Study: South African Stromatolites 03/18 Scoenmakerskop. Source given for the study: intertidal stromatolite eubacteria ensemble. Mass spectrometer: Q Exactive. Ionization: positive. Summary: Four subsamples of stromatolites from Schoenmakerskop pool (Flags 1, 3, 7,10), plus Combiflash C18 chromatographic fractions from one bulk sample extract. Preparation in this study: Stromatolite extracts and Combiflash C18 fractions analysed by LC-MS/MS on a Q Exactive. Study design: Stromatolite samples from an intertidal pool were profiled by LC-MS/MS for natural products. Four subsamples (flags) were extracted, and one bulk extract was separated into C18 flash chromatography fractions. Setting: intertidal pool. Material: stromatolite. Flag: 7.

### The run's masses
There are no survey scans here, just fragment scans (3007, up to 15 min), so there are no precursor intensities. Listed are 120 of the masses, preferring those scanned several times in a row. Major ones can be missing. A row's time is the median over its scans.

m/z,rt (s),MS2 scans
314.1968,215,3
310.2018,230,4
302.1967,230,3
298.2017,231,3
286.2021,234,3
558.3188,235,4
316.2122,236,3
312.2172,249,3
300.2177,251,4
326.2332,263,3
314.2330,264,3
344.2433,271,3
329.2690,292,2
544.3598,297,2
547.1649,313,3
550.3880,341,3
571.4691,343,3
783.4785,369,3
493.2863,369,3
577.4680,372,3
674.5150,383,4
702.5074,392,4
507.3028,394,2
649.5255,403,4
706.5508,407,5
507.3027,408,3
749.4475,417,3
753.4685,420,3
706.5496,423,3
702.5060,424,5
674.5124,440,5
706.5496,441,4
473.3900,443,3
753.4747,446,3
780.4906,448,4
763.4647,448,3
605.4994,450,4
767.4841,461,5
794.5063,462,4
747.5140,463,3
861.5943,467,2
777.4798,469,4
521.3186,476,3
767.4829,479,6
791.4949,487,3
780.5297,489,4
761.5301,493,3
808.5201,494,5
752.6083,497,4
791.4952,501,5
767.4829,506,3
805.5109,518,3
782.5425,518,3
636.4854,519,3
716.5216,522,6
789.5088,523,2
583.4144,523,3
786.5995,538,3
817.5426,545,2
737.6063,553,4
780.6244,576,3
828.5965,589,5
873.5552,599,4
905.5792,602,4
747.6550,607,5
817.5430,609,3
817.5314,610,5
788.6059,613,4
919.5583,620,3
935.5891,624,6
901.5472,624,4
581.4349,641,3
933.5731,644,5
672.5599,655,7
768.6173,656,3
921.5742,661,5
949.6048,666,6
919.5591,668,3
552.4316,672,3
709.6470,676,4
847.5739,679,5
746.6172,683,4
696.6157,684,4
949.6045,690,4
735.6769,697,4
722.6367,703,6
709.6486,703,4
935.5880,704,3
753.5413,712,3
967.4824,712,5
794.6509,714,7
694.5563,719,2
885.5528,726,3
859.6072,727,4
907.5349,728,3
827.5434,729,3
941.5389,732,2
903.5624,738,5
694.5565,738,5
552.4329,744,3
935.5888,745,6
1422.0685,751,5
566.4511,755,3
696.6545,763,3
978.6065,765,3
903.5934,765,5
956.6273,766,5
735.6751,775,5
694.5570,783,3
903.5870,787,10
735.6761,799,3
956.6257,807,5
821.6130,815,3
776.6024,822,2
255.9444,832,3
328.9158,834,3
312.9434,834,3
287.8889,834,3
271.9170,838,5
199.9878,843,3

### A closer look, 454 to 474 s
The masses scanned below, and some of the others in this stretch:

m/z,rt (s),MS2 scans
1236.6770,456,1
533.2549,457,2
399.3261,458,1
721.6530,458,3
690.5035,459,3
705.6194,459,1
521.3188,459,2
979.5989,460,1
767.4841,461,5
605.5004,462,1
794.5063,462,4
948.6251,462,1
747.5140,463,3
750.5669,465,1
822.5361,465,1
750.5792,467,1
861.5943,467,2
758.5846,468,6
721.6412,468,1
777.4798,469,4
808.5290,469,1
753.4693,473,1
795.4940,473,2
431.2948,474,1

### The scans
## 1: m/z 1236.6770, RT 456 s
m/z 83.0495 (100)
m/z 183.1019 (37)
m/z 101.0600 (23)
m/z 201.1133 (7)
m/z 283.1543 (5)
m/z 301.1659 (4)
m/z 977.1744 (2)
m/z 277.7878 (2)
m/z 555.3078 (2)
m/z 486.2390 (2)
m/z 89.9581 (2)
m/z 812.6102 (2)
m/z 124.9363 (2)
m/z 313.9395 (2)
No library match. No formula scored well. Small ions: 101.0600 C5H9O2+, 83.0495 C5H7O+.

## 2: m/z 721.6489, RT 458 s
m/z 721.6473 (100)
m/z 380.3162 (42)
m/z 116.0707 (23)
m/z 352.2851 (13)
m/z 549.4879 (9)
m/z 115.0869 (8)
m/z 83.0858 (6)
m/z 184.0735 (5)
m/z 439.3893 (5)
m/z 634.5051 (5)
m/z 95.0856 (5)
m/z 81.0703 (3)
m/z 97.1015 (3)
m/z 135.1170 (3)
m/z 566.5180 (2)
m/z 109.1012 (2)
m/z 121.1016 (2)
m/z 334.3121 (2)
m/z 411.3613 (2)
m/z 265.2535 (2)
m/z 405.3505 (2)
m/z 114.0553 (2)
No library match. No formula scored well. Small ions: 135.1170 C10H15+, 116.0707 C5H10NO2+, 115.0869 C5H11N2O+, 109.1012 C8H13+, 97.1015 C7H13+, 95.0856 C7H11+, 83.0858 C6H11+, 81.0703 C6H9+.

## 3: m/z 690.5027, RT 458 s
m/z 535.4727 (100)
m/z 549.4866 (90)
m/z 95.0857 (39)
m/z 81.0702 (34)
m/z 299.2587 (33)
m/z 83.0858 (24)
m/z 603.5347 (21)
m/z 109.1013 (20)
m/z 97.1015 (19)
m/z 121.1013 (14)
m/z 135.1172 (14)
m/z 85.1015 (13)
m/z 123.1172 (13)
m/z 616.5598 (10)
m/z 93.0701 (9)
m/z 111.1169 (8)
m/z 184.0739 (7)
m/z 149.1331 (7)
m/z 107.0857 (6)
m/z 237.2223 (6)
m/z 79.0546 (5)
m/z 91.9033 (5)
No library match. No formula scored well. Small ions: 149.1331 C11H17+, 135.1172 C10H15+, 123.1172 C9H15+, 121.1013 C9H13+, 111.1169 C8H15+, 109.1013 C8H13+, 107.0857 C8H11+, 97.1015 C7H13+, 95.0857 C7H11+, 93.0701 C7H9+, 85.1015 C6H13+, 83.0858 C6H11+, 81.0702 C6H9+, 79.0546 C6H7+.

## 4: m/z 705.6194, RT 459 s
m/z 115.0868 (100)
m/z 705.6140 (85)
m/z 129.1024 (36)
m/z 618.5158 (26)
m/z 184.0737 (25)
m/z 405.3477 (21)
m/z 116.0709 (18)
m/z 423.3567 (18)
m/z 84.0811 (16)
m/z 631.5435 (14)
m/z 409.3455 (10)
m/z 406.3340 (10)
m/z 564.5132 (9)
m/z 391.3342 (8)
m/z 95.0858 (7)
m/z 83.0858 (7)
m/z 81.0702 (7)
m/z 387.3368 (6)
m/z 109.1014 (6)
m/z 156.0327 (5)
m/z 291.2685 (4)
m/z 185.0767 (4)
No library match. No formula scored well. Small ions: 129.1024 C6H13N2O+, 116.0709 C5H10NO2+, 115.0868 C5H11N2O+, 109.1014 C8H13+, 95.0858 C7H11+, 84.0811 C5H10N+, 83.0858 C6H11+, 81.0702 C6H9+. Possible markers: 84.0811 (lysine or pipecolate immonium).

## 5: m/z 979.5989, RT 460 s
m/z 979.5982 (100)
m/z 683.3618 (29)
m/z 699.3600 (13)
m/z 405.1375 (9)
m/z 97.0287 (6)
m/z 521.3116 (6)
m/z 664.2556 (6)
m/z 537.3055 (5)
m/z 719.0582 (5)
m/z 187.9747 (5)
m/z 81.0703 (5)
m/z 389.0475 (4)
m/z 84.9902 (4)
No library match. No formula scored well. Small ions: 97.0287 C5H5O2+, 81.0703 C6H9+.

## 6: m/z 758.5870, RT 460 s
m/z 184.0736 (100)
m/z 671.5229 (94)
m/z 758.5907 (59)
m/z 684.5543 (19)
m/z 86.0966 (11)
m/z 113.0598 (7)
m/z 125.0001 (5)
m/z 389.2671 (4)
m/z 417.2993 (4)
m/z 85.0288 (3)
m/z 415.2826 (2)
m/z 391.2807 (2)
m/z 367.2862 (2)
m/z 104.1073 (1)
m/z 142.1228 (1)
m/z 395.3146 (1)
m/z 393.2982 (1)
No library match. Candidate ion formulas, none certain: C39H81N3NaO9+ 0.56. Top candidate: [M+Na]+ of C39H81N3O9. If C39H81N3NaO9+: fragment formulas: 684.5543 C38H74N3O7+, 671.5229 C37H71N2O8+, 113.0598 C6H9O2+, 86.0966 C5H12N+.

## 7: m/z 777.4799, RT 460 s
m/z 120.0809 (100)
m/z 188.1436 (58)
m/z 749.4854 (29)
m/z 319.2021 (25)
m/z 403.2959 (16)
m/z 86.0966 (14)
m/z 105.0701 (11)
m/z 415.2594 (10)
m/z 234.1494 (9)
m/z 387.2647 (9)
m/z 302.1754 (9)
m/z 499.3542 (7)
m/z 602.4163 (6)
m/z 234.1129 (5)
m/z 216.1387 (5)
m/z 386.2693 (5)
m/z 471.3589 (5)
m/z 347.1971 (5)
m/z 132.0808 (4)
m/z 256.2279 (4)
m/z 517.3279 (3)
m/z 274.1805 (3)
Likely formula C44H64N4O8 ([M+H]+, ion C44H65N4O8+). Estimated probability 0.81. Likely class: Peptidomimetics.
Peak assignments:
m/z 86.0966 C5H12N+
m/z 105.0701 C8H9+
m/z 120.0809 C8H10N+
m/z 188.1436 C13H18N+
m/z 216.1387 C14H18NO+
m/z 234.1129 C13H16NO3+
m/z 234.1494 C14H20NO2+
m/z 302.1754 C18H24NO3+
m/z 319.2021 C18H27N2O3+
m/z 347.1971 C19H27N2O4+
m/z 386.2693 C24H36NO3+
m/z 387.2647 C23H35N2O3+
m/z 403.2959 C24H39N2O3+
m/z 415.2594 C24H35N2O4+
m/z 471.3589 C29H47N2O3+
m/z 499.3542 C30H47N2O4+
m/z 602.4163 C34H56N3O6+
m/z 749.4854 C43H65N4O7+ (CO lost)

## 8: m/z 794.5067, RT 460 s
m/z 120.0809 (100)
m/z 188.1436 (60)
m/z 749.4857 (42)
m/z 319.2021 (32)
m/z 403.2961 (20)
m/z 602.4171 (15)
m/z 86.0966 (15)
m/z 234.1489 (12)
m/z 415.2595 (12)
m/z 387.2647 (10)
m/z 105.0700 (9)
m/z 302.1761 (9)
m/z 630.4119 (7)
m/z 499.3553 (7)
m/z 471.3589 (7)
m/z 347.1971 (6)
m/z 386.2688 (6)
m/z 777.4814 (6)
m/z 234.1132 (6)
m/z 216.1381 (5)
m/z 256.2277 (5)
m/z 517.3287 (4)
Likely formula C44H64N4O8 ([M+NH4]+, ion C44H68N5O8+). Estimated probability 0.76.
Peak assignments:
m/z 86.0966 C5H12N+
m/z 105.0700 C8H9+
m/z 120.0809 C8H10N+
m/z 188.1436 C13H18N+
m/z 216.1381 C14H18NO+
m/z 234.1132 C13H16NO3+
m/z 234.1489 C14H20NO2+
m/z 256.2277 C15H30NO2+
m/z 302.1761 C18H24NO3+
m/z 319.2021 C18H27N2O3+
m/z 347.1971 C19H27N2O4+
m/z 386.2688 C24H36NO3+
m/z 387.2647 C23H35N2O3+
m/z 403.2961 C24H39N2O3+
m/z 415.2595 C24H35N2O4+
m/z 471.3589 C29H47N2O3+
m/z 499.3553 C30H47N2O4+
m/z 517.3287 C29H45N2O6+
m/z 602.4171 C34H56N3O6+
m/z 630.4119 C35H56N3O7+
m/z 749.4857 C43H65N4O7+ (CH3NO lost)
m/z 777.4814 C44H65N4O8+ (NH3 lost)

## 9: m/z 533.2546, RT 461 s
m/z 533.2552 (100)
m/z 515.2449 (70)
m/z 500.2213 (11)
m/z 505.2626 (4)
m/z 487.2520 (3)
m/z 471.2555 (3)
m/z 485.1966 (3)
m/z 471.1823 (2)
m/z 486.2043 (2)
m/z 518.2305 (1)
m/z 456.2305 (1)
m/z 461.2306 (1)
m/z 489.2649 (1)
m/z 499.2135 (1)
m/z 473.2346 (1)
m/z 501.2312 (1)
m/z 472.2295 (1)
Likely formula C33H32N4O3 ([M+H]+, ion C33H33N4O3+). Estimated probability 0.81. Likely class: Tetrapyrroles and derivatives.
Peak assignments:
m/z 471.2555 C32H31N4+ (CH2O3 lost)
m/z 500.2213 C32H28N4O2+•
m/z 515.2449 C33H31N4O2+ (H2O lost)
m/z 533.2552 C33H33N4O3+ (precursor)

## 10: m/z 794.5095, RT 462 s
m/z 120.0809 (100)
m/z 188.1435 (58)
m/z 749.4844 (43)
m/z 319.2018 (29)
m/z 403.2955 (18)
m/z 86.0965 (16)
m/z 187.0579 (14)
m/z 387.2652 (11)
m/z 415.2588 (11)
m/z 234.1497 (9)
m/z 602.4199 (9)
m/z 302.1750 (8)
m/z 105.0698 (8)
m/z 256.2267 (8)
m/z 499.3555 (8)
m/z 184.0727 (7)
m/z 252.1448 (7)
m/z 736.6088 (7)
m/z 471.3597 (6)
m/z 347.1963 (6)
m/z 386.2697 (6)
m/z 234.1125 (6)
Likely formula C44H64N4O8 ([M+NH4]+, ion C44H68N5O8+). Estimated probability 0.75.
Peak assignments:
m/z 86.0965 C5H12N+
m/z 105.0698 C8H9+
m/z 120.0809 C8H10N+
m/z 188.1435 C13H18N+
m/z 234.1125 C13H16NO3+
m/z 234.1497 C14H20NO2+
m/z 256.2267 C15H30NO2+
m/z 302.1750 C18H24NO3+
m/z 319.2018 C18H27N2O3+
m/z 347.1963 C19H27N2O4+
m/z 386.2697 C24H36NO3+
m/z 387.2652 C23H35N2O3+
m/z 403.2955 C24H39N2O3+
m/z 415.2588 C24H35N2O4+
m/z 471.3597 C29H47N2O3+
m/z 602.4199 C39H56NO4+
m/z 749.4844 C43H65N4O7+ (CH3NO lost)

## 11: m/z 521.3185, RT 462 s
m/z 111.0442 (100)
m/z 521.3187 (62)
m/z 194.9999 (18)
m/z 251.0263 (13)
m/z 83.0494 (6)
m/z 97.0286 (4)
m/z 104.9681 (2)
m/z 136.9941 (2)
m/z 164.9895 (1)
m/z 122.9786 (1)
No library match. Candidate ion formulas, none certain: C23H45N4O9+ 0.15. Small ions: 111.0442 C6H7O2+, 83.0494 C5H7O+.

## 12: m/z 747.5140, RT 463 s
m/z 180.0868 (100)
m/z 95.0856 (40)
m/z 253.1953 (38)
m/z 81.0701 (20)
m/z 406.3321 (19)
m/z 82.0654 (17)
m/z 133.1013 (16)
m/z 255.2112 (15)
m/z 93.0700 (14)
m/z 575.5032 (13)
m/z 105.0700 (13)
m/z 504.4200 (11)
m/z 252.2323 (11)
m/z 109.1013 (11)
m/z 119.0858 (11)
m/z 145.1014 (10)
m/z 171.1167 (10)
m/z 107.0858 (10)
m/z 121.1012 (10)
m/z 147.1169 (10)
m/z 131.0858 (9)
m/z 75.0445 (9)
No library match. No formula scored well. Small ions: 171.1167 C13H15+, 147.1169 C11H15+, 145.1014 C11H13+, 133.1013 C10H13+, 131.0858 C10H11+, 121.1012 C9H13+, 119.0858 C9H11+, 109.1013 C8H13+, 107.0858 C8H11+, 105.0700 C8H9+, 95.0856 C7H11+, 93.0700 C7H9+, 82.0654 C5H8N+, 81.0701 C6H9+, 75.0445 C3H7O2+.

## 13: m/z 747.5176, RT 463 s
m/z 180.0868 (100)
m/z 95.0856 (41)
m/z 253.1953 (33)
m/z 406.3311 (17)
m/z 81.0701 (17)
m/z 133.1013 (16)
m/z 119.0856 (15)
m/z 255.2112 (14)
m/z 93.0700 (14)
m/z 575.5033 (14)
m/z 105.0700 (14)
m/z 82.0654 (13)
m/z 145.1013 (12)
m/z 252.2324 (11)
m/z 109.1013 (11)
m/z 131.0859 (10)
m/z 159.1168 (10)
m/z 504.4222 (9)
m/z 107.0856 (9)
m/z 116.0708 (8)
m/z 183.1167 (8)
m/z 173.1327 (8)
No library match. Candidate ion formulas, none certain: C42H71N2O9+ 0.12. Small ions: 173.1327 C13H17+, 159.1168 C12H15+, 145.1013 C11H13+, 133.1013 C10H13+, 131.0859 C10H11+, 119.0856 C9H11+, 116.0708 C5H10NO2+, 109.1013 C8H13+, 107.0856 C8H11+, 105.0700 C8H9+, 95.0856 C7H11+, 93.0700 C7H9+, 82.0654 C5H8N+, 81.0701 C6H9+.

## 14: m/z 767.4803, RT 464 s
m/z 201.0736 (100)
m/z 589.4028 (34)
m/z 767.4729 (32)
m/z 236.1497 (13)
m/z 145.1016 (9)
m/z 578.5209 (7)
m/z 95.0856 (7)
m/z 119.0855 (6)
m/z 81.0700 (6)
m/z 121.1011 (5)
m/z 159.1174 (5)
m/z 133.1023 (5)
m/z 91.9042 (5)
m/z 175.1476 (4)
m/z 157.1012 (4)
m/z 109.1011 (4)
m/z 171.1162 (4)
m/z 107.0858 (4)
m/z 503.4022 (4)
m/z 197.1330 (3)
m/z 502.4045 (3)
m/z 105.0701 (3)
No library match. No formula scored well. Small ions: 159.1174 C12H15+, 145.1016 C11H13+, 121.1011 C9H13+, 119.0855 C9H11+, 95.0856 C7H11+, 81.0700 C6H9+.

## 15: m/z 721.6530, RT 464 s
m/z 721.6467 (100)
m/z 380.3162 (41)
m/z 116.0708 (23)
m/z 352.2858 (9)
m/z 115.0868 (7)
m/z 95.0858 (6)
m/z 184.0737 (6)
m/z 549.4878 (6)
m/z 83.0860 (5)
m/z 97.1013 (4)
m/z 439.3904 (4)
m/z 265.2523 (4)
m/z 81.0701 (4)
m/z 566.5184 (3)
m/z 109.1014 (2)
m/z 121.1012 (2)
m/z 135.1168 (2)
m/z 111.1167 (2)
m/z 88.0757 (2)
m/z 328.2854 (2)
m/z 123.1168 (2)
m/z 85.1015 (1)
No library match. No formula scored well. Small ions: 135.1168 C10H15+, 121.1012 C9H13+, 116.0708 C5H10NO2+, 115.0868 C5H11N2O+, 109.1014 C8H13+, 97.1013 C7H13+, 95.0858 C7H11+, 83.0860 C6H11+, 81.0701 C6H9+.

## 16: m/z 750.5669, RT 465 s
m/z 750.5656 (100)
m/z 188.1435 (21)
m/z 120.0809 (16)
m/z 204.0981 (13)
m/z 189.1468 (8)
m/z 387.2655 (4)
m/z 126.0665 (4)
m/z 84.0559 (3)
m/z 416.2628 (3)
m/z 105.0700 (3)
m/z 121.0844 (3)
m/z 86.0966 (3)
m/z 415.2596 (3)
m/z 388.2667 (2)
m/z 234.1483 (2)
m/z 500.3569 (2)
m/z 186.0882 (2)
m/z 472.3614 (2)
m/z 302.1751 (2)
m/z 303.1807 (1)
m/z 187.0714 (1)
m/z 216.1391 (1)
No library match. No formula scored well. Small ions: 126.0665 C5H8N3O+, 120.0809 C8H10N+, 105.0700 C8H9+, 86.0966 C5H12N+, 84.0559 C3H6N3+. Possible markers: 120.0809 (phenylalanine immonium).

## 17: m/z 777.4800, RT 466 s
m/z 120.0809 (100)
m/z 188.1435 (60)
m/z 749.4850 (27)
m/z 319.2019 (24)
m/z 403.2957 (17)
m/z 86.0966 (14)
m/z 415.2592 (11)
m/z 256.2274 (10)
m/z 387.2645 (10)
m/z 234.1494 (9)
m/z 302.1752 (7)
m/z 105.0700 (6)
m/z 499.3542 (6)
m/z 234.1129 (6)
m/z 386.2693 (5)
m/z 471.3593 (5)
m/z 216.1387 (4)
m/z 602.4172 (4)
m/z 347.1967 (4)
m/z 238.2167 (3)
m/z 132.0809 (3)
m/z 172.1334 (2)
Likely formula C44H64N4O8 ([M+H]+, ion C44H65N4O8+). Estimated probability 0.81. Likely class: Peptidomimetics.
Peak assignments:
m/z 86.0966 C5H12N+
m/z 105.0700 C8H9+
m/z 120.0809 C8H10N+
m/z 188.1435 C13H18N+
m/z 216.1387 C14H18NO+
m/z 234.1129 C13H16NO3+
m/z 234.1494 C14H20NO2+
m/z 256.2274 C15H30NO2+
m/z 302.1752 C18H24NO3+
m/z 319.2019 C18H27N2O3+
m/z 347.1967 C19H27N2O4+
m/z 386.2693 C24H36NO3+
m/z 387.2645 C23H35N2O3+
m/z 403.2957 C24H39N2O3+
m/z 415.2592 C24H35N2O4+
m/z 471.3593 C29H47N2O3+
m/z 499.3542 C30H47N2O4+
m/z 602.4172 C34H56N3O6+
m/z 749.4850 C43H65N4O7+ (CO lost)

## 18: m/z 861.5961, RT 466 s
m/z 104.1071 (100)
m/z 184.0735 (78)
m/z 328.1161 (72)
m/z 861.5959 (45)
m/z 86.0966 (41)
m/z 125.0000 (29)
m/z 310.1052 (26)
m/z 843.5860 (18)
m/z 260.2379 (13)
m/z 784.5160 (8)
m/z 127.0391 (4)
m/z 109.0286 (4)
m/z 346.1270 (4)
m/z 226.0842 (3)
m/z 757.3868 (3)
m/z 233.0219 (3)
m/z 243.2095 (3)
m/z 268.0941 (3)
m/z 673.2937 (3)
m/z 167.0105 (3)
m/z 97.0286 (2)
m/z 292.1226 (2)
Tentative composition C45H86N2O11P+. Estimated probability 0.73.
Peak assignments:
m/z 86.0966 C5H12N+
m/z 104.1071 C5H14NO+
m/z 109.0286 C6H5O2+
m/z 125.0000 C2H6O4P+
m/z 127.0391 C6H7O3+
m/z 184.0735 C5H15NO4P+
m/z 260.2379 C18H30N+
m/z 310.1052 C11H21NO7P+
m/z 328.1161 C11H23NO8P+
m/z 346.1270 C11H25NO9P+
m/z 784.5160 C42H75NO10P+
m/z 843.5860 C45H84N2O10P+ (H2O lost)
m/z 861.5959 C45H86N2O11P+ (precursor)

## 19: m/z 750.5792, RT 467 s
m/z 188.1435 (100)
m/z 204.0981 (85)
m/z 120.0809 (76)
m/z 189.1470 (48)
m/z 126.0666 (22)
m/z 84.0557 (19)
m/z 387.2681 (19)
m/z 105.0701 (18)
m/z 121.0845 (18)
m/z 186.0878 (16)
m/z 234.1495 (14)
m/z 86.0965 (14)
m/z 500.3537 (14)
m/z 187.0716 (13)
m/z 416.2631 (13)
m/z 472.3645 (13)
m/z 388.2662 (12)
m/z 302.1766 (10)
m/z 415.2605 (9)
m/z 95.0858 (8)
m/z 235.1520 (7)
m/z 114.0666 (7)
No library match. No formula scored well. Small ions: 126.0666 C5H8N3O+, 120.0809 C8H10N+, 114.0666 C4H8N3O+, 105.0701 C8H9+, 95.0858 C7H11+, 86.0965 C5H12N+, 84.0557 C3H6N3+. Possible markers: 120.0809 (phenylalanine immonium).

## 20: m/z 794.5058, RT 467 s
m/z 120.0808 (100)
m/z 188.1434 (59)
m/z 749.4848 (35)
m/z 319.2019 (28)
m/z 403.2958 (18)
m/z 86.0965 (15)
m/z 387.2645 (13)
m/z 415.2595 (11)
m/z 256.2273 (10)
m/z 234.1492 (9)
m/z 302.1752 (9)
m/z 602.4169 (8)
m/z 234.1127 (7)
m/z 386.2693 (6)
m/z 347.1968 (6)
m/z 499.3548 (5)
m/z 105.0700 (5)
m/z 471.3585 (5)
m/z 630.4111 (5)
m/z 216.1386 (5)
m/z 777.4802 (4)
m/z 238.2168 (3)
Likely formula C44H64N4O8 ([M+NH4]+, ion C44H68N5O8+). Estimated probability 0.76.
Peak assignments:
m/z 86.0965 C5H12N+
m/z 105.0700 C8H9+
m/z 120.0808 C8H10N+
m/z 188.1434 C13H18N+
m/z 216.1386 C14H18NO+
m/z 234.1127 C13H16NO3+
m/z 234.1492 C14H20NO2+
m/z 256.2273 C15H30NO2+
m/z 302.1752 C18H24NO3+
m/z 319.2019 C18H27N2O3+
m/z 347.1968 C19H27N2O4+
m/z 386.2693 C24H36NO3+
m/z 387.2645 C23H35N2O3+
m/z 403.2958 C24H39N2O3+
m/z 415.2595 C24H35N2O4+
m/z 471.3585 C29H47N2O3+
m/z 499.3548 C30H47N2O4+
m/z 602.4169 C34H56N3O6+
m/z 630.4111 C35H56N3O7+
m/z 749.4848 C43H65N4O7+ (CH3NO lost)

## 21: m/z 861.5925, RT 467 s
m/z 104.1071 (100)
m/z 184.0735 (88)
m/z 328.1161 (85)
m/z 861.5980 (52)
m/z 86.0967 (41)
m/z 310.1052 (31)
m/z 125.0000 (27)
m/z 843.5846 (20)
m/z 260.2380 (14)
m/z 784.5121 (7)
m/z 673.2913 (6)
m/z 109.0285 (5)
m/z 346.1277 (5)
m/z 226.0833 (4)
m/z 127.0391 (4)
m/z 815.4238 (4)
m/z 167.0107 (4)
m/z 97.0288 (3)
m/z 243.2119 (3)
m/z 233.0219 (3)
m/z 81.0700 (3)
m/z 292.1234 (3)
Tentative composition C45H86N2O11P+. Estimated probability 0.73.
Peak assignments:
m/z 86.0967 C5H12N+
m/z 104.1071 C5H14NO+
m/z 109.0285 C6H5O2+
m/z 125.0000 C2H6O4P+
m/z 127.0391 C6H7O3+
m/z 184.0735 C5H15NO4P+
m/z 226.0833 C7H17NO5P+
m/z 260.2380 C18H30N+
m/z 310.1052 C11H21NO7P+
m/z 328.1161 C11H23NO8P+
m/z 784.5121 C42H75NO10P+
m/z 843.5846 C45H84N2O10P+ (H2O lost)
m/z 861.5980 C45H86N2O11P+ (precursor)

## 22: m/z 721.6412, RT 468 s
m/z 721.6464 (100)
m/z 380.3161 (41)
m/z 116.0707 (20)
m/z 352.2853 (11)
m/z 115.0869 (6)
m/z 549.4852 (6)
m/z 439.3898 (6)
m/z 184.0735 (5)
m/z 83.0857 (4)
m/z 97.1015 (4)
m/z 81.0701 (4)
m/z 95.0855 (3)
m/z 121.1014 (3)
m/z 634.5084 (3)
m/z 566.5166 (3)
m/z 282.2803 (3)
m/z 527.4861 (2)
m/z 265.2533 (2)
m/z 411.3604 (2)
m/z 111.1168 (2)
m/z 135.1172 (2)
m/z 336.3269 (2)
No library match. No formula scored well. Small ions: 121.1014 C9H13+, 116.0707 C5H10NO2+, 115.0869 C5H11N2O+, 97.1015 C7H13+, 95.0855 C7H11+, 83.0857 C6H11+, 81.0701 C6H9+.

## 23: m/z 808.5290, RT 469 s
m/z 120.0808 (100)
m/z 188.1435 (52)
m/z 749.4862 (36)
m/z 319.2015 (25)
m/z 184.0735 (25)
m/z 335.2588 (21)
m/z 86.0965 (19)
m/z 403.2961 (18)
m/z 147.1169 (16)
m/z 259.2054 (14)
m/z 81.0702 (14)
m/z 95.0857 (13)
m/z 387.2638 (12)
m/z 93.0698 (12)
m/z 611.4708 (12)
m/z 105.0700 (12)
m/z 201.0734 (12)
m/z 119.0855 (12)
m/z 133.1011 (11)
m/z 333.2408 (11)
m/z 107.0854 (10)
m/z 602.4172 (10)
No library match. No formula scored well. Small ions: 147.1169 C11H15+, 133.1011 C10H13+, 120.0808 C8H10N+, 119.0855 C9H11+, 107.0854 C8H11+, 105.0700 C8H9+, 95.0857 C7H11+, 93.0698 C7H9+, 86.0965 C5H12N+, 81.0702 C6H9+. Possible markers: 120.0808 (phenylalanine immonium).

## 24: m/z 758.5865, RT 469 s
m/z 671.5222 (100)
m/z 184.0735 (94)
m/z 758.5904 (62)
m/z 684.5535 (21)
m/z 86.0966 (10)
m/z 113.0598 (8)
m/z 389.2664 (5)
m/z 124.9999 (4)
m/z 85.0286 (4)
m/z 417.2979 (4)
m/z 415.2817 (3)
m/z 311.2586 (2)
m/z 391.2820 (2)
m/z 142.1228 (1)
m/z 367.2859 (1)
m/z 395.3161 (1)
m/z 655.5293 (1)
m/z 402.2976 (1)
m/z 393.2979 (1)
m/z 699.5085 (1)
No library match. Candidate ion formulas, none certain: C39H81N3NaO9+ 0.51. Top candidate: [M+Na]+ of C39H81N3O9. If C39H81N3NaO9+: peaks explained: 684.5535 C38H74N3O7+, 671.5222 C37H71N2O8+, 113.0598 C6H9O2+, 86.0966 C5H12N+, 85.0286 C4H5O2+.

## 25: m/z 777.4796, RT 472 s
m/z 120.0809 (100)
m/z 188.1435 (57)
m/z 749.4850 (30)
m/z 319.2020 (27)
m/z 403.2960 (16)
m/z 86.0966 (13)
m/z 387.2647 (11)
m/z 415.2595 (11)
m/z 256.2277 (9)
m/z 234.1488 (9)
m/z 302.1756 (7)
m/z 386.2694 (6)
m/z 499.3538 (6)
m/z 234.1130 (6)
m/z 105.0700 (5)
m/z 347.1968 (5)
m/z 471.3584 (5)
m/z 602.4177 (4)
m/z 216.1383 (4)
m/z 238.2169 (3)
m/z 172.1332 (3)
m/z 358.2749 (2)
Likely formula C44H64N4O8 ([M+H]+, ion C44H65N4O8+). Estimated probability 0.81. Likely class: Peptidomimetics.
Peak assignments:
m/z 86.0966 C5H12N+
m/z 105.0700 C8H9+
m/z 120.0809 C8H10N+
m/z 188.1435 C13H18N+
m/z 234.1130 C13H16NO3+
m/z 234.1488 C14H20NO2+
m/z 256.2277 C15H30NO2+
m/z 302.1756 C18H24NO3+
m/z 319.2020 C18H27N2O3+
m/z 347.1968 C19H27N2O4+
m/z 386.2694 C24H36NO3+
m/z 387.2647 C23H35N2O3+
m/z 403.2960 C24H39N2O3+
m/z 415.2595 C24H35N2O4+
m/z 471.3584 C29H47N2O3+
m/z 499.3538 C30H47N2O4+
m/z 602.4177 C34H56N3O6+
m/z 749.4850 C43H65N4O7+ (CO lost)

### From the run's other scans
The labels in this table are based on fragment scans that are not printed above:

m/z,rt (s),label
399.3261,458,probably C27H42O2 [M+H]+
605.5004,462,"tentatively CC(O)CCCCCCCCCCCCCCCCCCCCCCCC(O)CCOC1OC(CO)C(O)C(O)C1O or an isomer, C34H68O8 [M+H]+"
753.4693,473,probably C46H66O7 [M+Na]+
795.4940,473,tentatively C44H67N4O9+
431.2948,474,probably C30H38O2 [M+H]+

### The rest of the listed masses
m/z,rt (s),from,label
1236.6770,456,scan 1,not assigned
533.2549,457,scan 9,probably C33H32N4O3 [M+H]+
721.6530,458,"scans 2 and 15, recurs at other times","not assigned (perhaps background, or a peak's tail)"
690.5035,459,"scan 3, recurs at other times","not assigned (perhaps background, or a peak's tail)"
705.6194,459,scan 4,not assigned
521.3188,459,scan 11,not assigned
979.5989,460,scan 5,not assigned
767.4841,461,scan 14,not assigned
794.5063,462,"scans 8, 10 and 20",probably C44H64N4O8 [M+NH4]+
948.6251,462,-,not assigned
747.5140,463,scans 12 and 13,not assigned
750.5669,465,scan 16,not assigned
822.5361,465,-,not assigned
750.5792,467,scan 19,not assigned
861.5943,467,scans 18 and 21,tentatively C45H86N2O11P+
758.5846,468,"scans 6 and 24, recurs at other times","not assigned (perhaps background, or a peak's tail)"
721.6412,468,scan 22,not assigned
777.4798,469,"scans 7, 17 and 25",probably C44H64N4O8 [M+H]+
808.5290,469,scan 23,not assigned